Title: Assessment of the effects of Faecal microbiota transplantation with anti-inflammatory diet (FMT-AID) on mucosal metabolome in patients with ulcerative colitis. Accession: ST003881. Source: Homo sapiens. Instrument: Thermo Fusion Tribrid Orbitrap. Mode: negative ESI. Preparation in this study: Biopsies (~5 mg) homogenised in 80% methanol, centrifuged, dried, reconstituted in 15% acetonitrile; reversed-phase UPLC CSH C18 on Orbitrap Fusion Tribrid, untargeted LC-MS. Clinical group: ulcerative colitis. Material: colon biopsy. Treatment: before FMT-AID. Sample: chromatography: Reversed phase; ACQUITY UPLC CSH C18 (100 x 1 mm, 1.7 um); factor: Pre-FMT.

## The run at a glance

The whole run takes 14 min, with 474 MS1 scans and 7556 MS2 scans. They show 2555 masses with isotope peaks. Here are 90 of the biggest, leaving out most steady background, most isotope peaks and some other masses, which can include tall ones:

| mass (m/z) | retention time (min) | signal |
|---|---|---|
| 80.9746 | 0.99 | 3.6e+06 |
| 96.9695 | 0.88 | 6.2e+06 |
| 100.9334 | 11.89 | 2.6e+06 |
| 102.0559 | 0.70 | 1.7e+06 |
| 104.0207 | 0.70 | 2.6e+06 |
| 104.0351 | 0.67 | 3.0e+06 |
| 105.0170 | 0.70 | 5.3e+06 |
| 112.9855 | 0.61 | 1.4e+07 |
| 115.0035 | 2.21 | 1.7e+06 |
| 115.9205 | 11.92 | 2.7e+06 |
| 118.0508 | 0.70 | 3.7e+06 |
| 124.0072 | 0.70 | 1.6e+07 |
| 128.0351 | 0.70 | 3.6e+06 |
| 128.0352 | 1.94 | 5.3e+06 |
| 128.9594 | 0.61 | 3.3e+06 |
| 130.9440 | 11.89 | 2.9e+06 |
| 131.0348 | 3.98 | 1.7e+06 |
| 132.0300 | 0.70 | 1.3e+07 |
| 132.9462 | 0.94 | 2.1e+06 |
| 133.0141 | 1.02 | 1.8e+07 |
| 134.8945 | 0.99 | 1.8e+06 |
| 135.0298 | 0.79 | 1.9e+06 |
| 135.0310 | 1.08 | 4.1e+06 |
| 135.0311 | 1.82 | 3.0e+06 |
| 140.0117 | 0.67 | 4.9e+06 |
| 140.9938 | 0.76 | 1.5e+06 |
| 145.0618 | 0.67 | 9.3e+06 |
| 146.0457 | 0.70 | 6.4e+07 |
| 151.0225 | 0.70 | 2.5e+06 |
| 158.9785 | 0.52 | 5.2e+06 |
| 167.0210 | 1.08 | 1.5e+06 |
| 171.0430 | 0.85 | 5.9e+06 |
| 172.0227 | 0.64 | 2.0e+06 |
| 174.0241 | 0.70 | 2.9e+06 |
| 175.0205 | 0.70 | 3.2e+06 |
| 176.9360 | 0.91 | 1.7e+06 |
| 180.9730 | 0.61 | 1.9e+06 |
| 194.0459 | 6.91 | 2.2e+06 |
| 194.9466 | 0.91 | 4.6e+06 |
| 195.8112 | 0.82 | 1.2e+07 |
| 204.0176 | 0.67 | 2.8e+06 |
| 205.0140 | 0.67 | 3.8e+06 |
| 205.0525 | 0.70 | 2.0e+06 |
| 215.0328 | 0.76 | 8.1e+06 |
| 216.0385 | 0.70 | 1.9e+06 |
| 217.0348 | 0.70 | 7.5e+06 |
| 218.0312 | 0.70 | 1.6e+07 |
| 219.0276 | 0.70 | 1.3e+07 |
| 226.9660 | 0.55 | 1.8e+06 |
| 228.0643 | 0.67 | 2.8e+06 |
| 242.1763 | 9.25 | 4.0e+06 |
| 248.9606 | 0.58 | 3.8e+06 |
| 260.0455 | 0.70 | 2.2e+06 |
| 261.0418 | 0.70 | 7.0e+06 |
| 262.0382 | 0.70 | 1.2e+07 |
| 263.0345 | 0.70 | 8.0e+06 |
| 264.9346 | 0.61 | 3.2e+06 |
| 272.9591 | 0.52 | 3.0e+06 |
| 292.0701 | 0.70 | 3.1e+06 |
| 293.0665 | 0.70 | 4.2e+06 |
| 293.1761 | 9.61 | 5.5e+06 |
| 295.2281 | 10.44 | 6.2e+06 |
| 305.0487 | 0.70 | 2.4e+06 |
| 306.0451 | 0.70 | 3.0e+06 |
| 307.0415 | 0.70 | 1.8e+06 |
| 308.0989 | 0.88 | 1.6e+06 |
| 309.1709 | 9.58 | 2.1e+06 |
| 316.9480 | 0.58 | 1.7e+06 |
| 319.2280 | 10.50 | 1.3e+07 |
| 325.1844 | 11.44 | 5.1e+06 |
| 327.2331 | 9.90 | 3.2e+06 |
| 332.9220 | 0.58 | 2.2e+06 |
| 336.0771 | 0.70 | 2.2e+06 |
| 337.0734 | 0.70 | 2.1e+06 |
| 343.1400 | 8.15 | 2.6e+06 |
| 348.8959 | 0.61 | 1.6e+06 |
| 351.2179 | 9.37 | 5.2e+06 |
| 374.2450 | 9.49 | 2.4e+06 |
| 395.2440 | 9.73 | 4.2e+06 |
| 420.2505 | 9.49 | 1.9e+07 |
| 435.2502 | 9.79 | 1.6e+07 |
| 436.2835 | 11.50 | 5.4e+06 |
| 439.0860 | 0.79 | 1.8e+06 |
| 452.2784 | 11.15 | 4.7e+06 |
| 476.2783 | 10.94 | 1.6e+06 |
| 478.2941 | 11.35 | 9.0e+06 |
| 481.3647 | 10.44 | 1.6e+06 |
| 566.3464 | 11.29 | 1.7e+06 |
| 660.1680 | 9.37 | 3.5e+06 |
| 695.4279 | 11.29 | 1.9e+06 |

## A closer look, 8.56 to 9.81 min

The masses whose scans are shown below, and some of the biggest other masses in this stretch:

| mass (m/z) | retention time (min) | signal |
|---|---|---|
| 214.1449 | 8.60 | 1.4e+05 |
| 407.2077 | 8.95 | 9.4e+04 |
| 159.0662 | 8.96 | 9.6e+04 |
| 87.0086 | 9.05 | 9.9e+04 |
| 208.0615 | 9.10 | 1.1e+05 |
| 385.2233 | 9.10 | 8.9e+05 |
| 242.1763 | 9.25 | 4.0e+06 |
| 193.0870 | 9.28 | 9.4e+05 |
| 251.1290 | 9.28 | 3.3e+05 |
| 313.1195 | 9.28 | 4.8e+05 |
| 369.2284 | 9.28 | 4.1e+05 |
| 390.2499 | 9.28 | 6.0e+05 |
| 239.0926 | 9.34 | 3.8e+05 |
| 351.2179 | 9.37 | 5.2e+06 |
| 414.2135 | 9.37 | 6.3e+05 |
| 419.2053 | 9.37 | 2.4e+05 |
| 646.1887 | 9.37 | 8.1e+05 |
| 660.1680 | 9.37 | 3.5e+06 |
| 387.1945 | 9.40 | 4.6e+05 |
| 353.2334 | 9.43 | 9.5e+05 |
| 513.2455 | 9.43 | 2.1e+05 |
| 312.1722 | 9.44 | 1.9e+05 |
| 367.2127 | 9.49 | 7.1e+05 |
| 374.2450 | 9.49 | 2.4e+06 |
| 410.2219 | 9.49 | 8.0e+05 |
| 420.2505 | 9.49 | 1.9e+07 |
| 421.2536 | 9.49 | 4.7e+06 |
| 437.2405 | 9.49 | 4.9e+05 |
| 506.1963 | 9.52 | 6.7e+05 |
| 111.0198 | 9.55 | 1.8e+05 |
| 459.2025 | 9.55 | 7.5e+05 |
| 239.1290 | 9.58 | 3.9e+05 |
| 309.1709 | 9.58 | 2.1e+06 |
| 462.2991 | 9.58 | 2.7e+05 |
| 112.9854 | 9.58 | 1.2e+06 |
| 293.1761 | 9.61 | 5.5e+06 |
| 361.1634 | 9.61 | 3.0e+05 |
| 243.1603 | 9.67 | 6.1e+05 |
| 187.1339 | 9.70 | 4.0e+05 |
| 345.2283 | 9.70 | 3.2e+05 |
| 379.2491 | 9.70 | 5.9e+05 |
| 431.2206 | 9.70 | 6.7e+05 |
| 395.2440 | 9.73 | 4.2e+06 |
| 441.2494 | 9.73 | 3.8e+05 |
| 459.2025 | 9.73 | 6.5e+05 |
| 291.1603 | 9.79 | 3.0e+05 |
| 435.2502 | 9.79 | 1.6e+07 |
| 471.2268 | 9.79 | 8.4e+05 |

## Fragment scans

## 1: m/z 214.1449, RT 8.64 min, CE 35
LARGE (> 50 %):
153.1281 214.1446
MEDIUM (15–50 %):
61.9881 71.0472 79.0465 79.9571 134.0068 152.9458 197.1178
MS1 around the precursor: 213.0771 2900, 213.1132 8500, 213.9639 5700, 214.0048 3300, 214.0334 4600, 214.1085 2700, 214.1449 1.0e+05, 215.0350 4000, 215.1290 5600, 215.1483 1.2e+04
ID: Composition C11H20NO3-; not identified further.
Peak assignments:
  m/z 153.1281 C10H17O- (CH3NO2 lost)
  m/z 197.1178 C11H17O3- (NH3 lost)
  m/z 214.1446 precursor

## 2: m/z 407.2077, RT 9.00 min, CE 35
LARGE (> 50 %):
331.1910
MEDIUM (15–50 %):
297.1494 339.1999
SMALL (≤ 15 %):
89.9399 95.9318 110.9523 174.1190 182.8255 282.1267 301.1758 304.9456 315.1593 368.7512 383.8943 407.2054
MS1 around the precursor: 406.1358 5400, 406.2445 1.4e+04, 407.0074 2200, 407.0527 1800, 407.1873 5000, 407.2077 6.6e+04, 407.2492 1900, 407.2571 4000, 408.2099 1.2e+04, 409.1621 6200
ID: Tentatively Hydrocortisone, CC12CCC(=O)C=C1CCC1C2C(O)CC2(C)C1CCC2(O)C(=O)CO or a related isomer (C21H30O5, [M+HCOO]-).
Peak assignments:
  m/z 297.1494 C19H21O3-
  m/z 315.1593 C19H23O4- (C3H8O3 lost)
  m/z 331.1910 C20H27O4- (C2H4O3 lost)
  m/z 407.2054 precursor
Candidates for C21H30O5 [M+HCOO]-, with the chance of each:
  Hydrocortisone, CC12CCC(=O)C=C1CCC1C2C(O)CC2(C)C1CCC2(O)C(=O)CO, p=0.33
  CC12CCC(=O)C=C1C(O)CC1C2CCC2(C)C1CCC2(O)C(=O)CO, p=0.06
  CC12CCC(=O)C=C1CCC1C2CCC2(C)C(O)(C(=O)CO)CCC12O, p=0.04
  other, p=0.57

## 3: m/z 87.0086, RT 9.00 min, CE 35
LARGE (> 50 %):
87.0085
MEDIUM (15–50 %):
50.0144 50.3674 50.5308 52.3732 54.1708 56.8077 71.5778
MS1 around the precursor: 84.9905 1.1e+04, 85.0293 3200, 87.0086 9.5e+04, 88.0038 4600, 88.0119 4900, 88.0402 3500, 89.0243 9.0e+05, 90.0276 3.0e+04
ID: Composition C3H3O3-; not identified further. May be an in-source fragment. Some main peaks are unassigned, so the spectrum may be mixed.

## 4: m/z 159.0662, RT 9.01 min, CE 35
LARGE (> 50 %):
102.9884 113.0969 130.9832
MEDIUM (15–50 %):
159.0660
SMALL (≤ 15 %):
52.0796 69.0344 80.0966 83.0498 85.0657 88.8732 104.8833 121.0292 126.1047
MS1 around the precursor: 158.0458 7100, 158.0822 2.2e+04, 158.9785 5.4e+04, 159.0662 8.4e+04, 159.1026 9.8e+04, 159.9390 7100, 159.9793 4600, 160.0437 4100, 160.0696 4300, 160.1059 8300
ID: Best ion formula, uncertain: C7H11O4-. This scan alone may not settle the call. Some main peaks are unassigned, so the spectrum may be mixed. The spectrum may be mixed.

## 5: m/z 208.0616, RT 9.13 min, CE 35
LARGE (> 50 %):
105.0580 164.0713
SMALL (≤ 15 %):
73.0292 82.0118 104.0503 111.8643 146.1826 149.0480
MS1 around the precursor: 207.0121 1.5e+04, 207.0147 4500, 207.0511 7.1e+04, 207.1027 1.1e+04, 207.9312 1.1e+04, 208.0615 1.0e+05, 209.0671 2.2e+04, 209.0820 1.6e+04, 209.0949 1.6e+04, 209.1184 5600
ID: Formula only (level 4): C10H11NO4, [M-H]-.
Peak assignments:
  m/z 73.0292 C3H5O2-
  m/z 104.0503 C7H6N-
  m/z 105.0580 C7H7N-•
  m/z 164.0713 C9H10NO2- (CO2 lost)

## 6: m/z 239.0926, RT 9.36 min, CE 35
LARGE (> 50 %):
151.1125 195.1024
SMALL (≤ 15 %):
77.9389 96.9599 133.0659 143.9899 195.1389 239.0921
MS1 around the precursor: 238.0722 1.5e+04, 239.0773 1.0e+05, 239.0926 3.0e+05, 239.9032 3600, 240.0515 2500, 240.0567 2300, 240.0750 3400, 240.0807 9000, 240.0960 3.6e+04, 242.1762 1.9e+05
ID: Composition C12H15O5-; not identified further.
Peak assignments:
  m/z 133.0659 C9H9O-
  m/z 151.1125 C10H15O- (C2O4 lost)
  m/z 195.1024 C11H15O3- (CO2 lost)
  m/z 239.0921 precursor

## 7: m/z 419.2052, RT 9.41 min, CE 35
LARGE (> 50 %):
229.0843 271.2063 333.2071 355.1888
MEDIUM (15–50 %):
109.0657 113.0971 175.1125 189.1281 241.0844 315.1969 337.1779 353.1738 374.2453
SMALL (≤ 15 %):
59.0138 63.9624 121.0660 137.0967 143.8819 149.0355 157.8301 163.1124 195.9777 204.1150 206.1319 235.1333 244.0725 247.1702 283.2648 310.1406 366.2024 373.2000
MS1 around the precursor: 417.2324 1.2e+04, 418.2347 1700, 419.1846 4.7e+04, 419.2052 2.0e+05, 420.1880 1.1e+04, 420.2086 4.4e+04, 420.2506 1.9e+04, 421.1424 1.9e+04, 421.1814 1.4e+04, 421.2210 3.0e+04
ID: Composition C21H32NaO7-; not identified further. This ion alone may not settle the call.
Peak assignments:
  m/z 59.0138 C2H3O2-
  m/z 109.0657 C7H9O-
  m/z 113.0971 C7H13O-
  m/z 121.0660 C8H9O-
  m/z 137.0967 C9H13O-
  m/z 163.1124 C11H15O-
  m/z 175.1125 C12H15O-
  m/z 189.1281 C13H17O-
  m/z 229.0843 C12H14NaO3-
  m/z 235.1333 C14H19O3-
  m/z 241.0844 C13H14NaO3-
  m/z 247.1702 C16H23O2-
  m/z 271.2063 C19H27O-
  m/z 315.1969 C20H27O3-
  m/z 333.2071 C20H29O4- (CH3NaO3 lost)
  m/z 355.1888 C20H28NaO4- (CH2O2 + H2O lost)

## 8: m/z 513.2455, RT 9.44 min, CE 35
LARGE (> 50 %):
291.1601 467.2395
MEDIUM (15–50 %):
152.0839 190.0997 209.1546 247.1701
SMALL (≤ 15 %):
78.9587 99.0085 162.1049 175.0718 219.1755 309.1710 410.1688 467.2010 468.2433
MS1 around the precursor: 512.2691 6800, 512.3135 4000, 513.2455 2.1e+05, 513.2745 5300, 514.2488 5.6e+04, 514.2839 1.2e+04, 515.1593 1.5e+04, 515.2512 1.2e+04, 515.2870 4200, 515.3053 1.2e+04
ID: Best ion formula, uncertain: C24H37N2O10-.
Peak assignments:
  m/z 99.0085 C4H3O3-
  m/z 152.0839 C9H12O2-•
  m/z 175.0718 C6H11N2O4-
  m/z 190.0997 C12H14O2-•
  m/z 209.1546 C13H21O2-
  m/z 219.1755 C15H23O-
  m/z 247.1701 C16H23O2-
  m/z 291.1601 C17H23O4-
  m/z 309.1710 C17H25O5-
  m/z 467.2395 C23H35N2O8- (CH2O2 lost)

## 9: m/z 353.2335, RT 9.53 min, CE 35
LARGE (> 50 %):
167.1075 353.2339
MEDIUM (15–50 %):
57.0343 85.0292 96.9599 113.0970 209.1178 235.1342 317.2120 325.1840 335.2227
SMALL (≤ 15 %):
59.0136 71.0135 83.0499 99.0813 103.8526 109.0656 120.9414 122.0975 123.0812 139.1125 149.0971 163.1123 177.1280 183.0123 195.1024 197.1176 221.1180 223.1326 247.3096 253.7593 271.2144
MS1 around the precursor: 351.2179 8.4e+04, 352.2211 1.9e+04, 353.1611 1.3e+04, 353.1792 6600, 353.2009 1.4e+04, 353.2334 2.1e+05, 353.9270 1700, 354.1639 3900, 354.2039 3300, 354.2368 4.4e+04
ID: A weak lead: FA 20:3;O3, C20H34O5, [M-H]-.
Peak assignments:
  m/z 57.0343 C3H5O-
  m/z 59.0136 C2H3O2-
  m/z 71.0135 C3H3O2-
  m/z 83.0499 C5H7O-
  m/z 85.0292 C4H5O2-
  m/z 99.0813 C6H11O-
  m/z 109.0656 C7H9O-
  m/z 113.0970 C7H13O-
  m/z 123.0812 C8H11O-
  m/z 139.1125 C9H15O-
  m/z 149.0971 C10H13O-
  m/z 163.1123 C11H15O-
  m/z 167.1075 C10H15O2-
  m/z 177.1280 C12H17O-
  m/z 195.1024 C11H15O3-
  m/z 197.1176 C11H17O3-
  m/z 209.1178 C12H17O3-
  m/z 221.1180 C13H17O3-
  m/z 223.1326 C13H19O3-
  m/z 235.1342 C14H19O3-
  m/z 317.2120 C20H29O3- (2 H2O lost)
  m/z 335.2227 C20H31O4- (H2O lost)
  m/z 353.2339 precursor

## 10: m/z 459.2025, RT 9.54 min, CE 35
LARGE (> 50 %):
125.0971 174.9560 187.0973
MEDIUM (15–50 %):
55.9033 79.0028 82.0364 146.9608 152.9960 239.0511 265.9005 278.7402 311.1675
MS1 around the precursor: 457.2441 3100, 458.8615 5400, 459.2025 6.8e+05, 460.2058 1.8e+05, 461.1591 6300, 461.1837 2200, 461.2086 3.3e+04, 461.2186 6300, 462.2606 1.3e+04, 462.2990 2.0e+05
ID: Best ion formula, uncertain: C25H31O8-.

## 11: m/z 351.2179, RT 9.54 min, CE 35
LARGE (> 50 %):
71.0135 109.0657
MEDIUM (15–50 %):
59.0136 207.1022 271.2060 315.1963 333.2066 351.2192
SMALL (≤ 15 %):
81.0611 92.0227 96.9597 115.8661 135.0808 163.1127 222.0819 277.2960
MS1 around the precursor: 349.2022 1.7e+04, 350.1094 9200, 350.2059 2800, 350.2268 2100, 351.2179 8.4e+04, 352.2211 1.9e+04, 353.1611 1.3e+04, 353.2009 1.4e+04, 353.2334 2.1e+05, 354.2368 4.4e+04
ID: Tentatively Prostaglandin E2, CCCCCC(O)C=CC1C(O)CC(=O)C1CC=CCCCC(=O)O (C20H32O5, [M-H]-). Likely class: Fatty Acyls.
Peak assignments:
  m/z 59.0136 C2H3O2-
  m/z 71.0135 C3H3O2-
  m/z 109.0657 C7H9O-
  m/z 135.0808 C9H11O-
  m/z 163.1127 C11H15O-
  m/z 207.1022 C12H15O3-
  m/z 271.2060 C19H27O- (CH4O4 lost)
  m/z 315.1963 C20H27O3- (2 H2O lost)
  m/z 333.2066 C20H29O4- (H2O lost)
  m/z 351.2192 precursor
Candidates for C20H32O5 [M-H]-, with the chance of each:
  Prostaglandin E2, CCCCCC(O)C=CC1C(O)CC(=O)C1CC=CCCCC(=O)O, p=0.63
  CCCCCCC(O)C=CC1C(=O)CC(O)C1C=CCCCC(=O)O, p=0.09
  Prostaglandin H2, CCCCCC(O)C=CC1C2CC(OO2)C1CC=CCCCC(=O)O, p=0.08
  Thromboxane A2, CCCCCC(O)C=CC1OC2CC(O2)C1CC=CCCCC(=O)O, p=0.07
  other, p=0.13

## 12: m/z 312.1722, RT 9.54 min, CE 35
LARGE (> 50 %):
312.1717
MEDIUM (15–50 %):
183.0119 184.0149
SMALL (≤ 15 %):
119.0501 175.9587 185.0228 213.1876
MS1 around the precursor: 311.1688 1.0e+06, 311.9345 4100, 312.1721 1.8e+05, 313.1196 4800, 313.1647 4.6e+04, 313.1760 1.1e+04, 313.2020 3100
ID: C17H27O3S-; most likely C17H28O3S as [M-H]-. No structure assigned. The selected precursor is its M+1 isotope peak.

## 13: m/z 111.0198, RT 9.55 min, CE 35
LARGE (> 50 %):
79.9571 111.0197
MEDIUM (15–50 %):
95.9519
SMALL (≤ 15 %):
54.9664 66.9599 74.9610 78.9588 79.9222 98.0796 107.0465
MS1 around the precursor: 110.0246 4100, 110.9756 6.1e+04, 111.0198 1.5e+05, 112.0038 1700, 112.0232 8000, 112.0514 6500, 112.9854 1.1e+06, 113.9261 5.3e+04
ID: Reads as inorganic or metal-containing ion.

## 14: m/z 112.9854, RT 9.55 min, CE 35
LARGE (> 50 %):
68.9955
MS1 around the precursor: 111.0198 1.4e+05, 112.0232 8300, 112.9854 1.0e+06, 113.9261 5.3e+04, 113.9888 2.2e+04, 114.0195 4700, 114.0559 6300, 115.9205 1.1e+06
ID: [M-H]- of C2HF3O2, probably Trifluoroacetic acid, O=C(O)C(F)(F)F.
Peak assignments:
  m/z 68.9955 CF3- (CO2 lost)
Candidates for C2HF3O2 [M-H]-, with the chance of each:
  Trifluoroacetic acid, O=C(O)C(F)(F)F, p=0.81
  other, p=0.19

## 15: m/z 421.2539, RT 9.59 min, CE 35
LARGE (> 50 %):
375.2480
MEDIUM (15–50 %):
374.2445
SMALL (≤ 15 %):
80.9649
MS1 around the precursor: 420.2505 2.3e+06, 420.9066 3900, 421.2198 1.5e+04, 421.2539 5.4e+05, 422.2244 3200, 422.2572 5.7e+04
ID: Composition C22H34N3O5-; not identified further. The selected precursor is its M+1 isotope peak.

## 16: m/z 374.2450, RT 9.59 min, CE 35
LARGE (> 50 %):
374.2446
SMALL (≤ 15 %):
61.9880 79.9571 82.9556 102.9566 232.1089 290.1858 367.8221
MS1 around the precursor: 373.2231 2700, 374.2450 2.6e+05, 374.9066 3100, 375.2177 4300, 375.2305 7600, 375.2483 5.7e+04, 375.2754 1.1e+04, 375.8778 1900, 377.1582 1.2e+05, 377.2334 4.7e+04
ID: Best ion formula, uncertain: C21H32N3O3-.

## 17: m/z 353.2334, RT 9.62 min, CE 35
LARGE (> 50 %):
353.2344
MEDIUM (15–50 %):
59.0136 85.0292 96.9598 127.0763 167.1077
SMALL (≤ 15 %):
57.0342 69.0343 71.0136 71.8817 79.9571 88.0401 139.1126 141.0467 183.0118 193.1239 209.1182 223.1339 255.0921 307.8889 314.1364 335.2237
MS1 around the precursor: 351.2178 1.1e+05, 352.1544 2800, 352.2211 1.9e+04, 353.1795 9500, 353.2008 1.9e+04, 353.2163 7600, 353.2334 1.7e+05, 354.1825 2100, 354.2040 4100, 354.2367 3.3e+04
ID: Best ion formula, uncertain: C20H33O5-.
Peak assignments:
  m/z 57.0342 C3H5O-
  m/z 59.0136 C2H3O2-
  m/z 69.0343 C4H5O-
  m/z 71.0136 C3H3O2-
  m/z 85.0292 C4H5O2-
  m/z 127.0763 C7H11O2-
  m/z 139.1126 C9H15O-
  m/z 167.1077 C10H15O2-
  m/z 193.1239 C12H17O2-
  m/z 209.1182 C12H17O3-
  m/z 223.1339 C13H19O3-
  m/z 353.2344 precursor

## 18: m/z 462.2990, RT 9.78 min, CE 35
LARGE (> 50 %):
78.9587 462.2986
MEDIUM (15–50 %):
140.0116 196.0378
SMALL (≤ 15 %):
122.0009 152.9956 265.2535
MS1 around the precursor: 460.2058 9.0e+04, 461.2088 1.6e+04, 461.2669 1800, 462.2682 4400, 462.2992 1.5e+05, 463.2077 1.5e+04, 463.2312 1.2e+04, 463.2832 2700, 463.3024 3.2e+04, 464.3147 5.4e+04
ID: C23H45NO6P-; most likely C23H46NO6P as [M-H]-. No structure assigned. Likely class: Glycerophospholipids.
Peak assignments:
  m/z 78.9587 O3P-
  m/z 122.0009 C2H5NO3P-
  m/z 140.0116 C2H7NO4P-
  m/z 152.9956 C3H6O5P-
  m/z 196.0378 C5H11NO5P-
  m/z 265.2535 C18H33O-
  m/z 462.2986 precursor

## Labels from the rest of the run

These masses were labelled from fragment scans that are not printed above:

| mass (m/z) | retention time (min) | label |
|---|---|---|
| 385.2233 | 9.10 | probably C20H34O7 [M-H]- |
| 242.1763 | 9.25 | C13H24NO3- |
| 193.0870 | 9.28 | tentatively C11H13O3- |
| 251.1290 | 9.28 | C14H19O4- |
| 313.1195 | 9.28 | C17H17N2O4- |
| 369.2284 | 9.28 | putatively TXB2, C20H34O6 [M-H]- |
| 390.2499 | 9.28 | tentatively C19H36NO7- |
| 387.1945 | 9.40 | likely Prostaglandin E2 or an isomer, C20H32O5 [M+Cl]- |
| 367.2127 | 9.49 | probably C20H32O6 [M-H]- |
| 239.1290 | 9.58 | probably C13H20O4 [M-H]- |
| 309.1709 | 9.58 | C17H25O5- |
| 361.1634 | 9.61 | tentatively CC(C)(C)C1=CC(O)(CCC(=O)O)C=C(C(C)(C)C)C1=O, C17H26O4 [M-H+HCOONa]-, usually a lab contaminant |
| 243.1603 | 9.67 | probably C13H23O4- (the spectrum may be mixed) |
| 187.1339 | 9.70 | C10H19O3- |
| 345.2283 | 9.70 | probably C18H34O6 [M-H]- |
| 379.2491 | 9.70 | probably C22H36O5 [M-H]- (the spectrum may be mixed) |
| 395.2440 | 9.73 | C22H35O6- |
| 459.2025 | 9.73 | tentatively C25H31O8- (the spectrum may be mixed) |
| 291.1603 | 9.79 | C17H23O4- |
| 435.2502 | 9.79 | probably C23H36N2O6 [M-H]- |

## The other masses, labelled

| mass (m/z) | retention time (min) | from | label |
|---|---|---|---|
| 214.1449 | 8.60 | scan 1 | C11H20NO3- |
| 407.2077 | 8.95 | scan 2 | tentatively Hydrocortisone or an isomer, C21H30O5 [M+HCOO]- |
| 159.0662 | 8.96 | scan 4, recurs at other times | tentatively C7H11O4- (the spectrum may be mixed) (perhaps background, or a peak's tail) |
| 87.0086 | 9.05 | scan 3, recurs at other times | probably C3H3O3- (the spectrum may be mixed) (perhaps background, or a peak's tail) |
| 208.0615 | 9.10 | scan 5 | probably C10H11NO4 [M-H]- |
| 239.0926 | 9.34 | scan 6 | C12H15O5- |
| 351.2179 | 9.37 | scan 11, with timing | probably [M-H]- of the molecule that gives 387.1945 (likely Prostaglandin E2 or an isomer) |
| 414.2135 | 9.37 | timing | probably [M+NO3]- of the molecule that gives 387.1945 (likely Prostaglandin E2 or an isomer) |
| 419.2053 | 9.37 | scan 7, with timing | probably [M-H+HCOONa]- of the molecule that gives 387.1945 (likely Prostaglandin E2 or an isomer) |
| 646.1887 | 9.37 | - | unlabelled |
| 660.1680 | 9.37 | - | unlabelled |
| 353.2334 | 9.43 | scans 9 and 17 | tentatively FA 20:3;O3, C20H34O5 [M-H]- |
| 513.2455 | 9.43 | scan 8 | tentatively C24H37N2O10- |
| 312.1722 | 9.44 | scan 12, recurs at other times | perhaps an isotope peak of C17H27O3S- (perhaps background, or a peak's tail) |
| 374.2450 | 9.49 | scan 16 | tentatively C21H32N3O3-, which with 420.2505, 410.2219 and 437.2405 fits [M-H]- of C21H33N3O3 |
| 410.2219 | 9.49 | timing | probably [M+Cl]- of the molecule that gives 374.2450 (tentatively C21H33N3O3) |
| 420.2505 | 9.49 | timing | probably [M+HCOO]- of the molecule that gives 374.2450 (tentatively C21H33N3O3) |
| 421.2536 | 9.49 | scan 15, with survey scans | probably an isotope peak of 420.2505 |
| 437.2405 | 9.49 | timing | probably [M+NO3]- of the molecule that gives 374.2450 (tentatively C21H33N3O3) |
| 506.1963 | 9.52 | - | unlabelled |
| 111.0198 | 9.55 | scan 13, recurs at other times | probably an inorganic or metal-containing ion (perhaps background, or a peak's tail) |
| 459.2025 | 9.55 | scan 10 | tentatively C25H31O8- |
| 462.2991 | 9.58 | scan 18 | probably C23H46NO6P [M-H]- |
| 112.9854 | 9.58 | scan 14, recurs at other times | likely Trifluoroacetic acid, C2HF3O2 [M-H]-, usually a lab contaminant (perhaps background, or a peak's tail) |
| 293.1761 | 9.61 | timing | probably [M-H]- of the molecule that gives 361.1634 (tentatively CC(C)(C)C1=CC(O)(CCC(=O)O)C=C(C(C)(C)C)C1=O), usually a lab contaminant |
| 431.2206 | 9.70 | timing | probably [M+Cl]- of the molecule that gives 395.2440 (C22H36O6) |
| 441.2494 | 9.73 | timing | probably [M+HCOO]- of the molecule that gives 395.2440 (C22H36O6) |
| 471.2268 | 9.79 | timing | probably [M+Cl]- of the molecule that gives 435.2502 (C23H36N2O6) |

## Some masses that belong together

- At 9.40 min, 4 masses probably come from one molecule, likely Prostaglandin E2 or an isomer (C20H32O5): 387.1945 [M+Cl]-, 351.2179 [M-H]-, 414.2135 [M+NO3]- and 419.2053 [M-H+HCOONa]-.
- At 9.49 min, 4 masses probably come from one molecule, C21H33N3O3: 374.2450 [M-H]-, 420.2505 [M+HCOO]-, 410.2219 [M+Cl]- and 437.2405 [M+NO3]-.
- At 9.61 min, 2 masses probably come from one molecule, tentatively CC(C)(C)C1=CC(O)(CCC(=O)O)C=C(C(C)(C)C)C1=O (C17H26O4), usually a lab contaminant: 361.1634 [M-H+HCOONa]- and 293.1761 [M-H]-.
- At 9.73 min, 3 masses probably come from one molecule, C22H36O6: 395.2440 [M-H]-, 441.2494 [M+HCOO]- and 431.2206 [M+Cl]-.
- At 9.79 min, 2 masses probably come from one molecule, C23H36N2O6: 435.2502 [M-H]- and 471.2268 [M+Cl]-.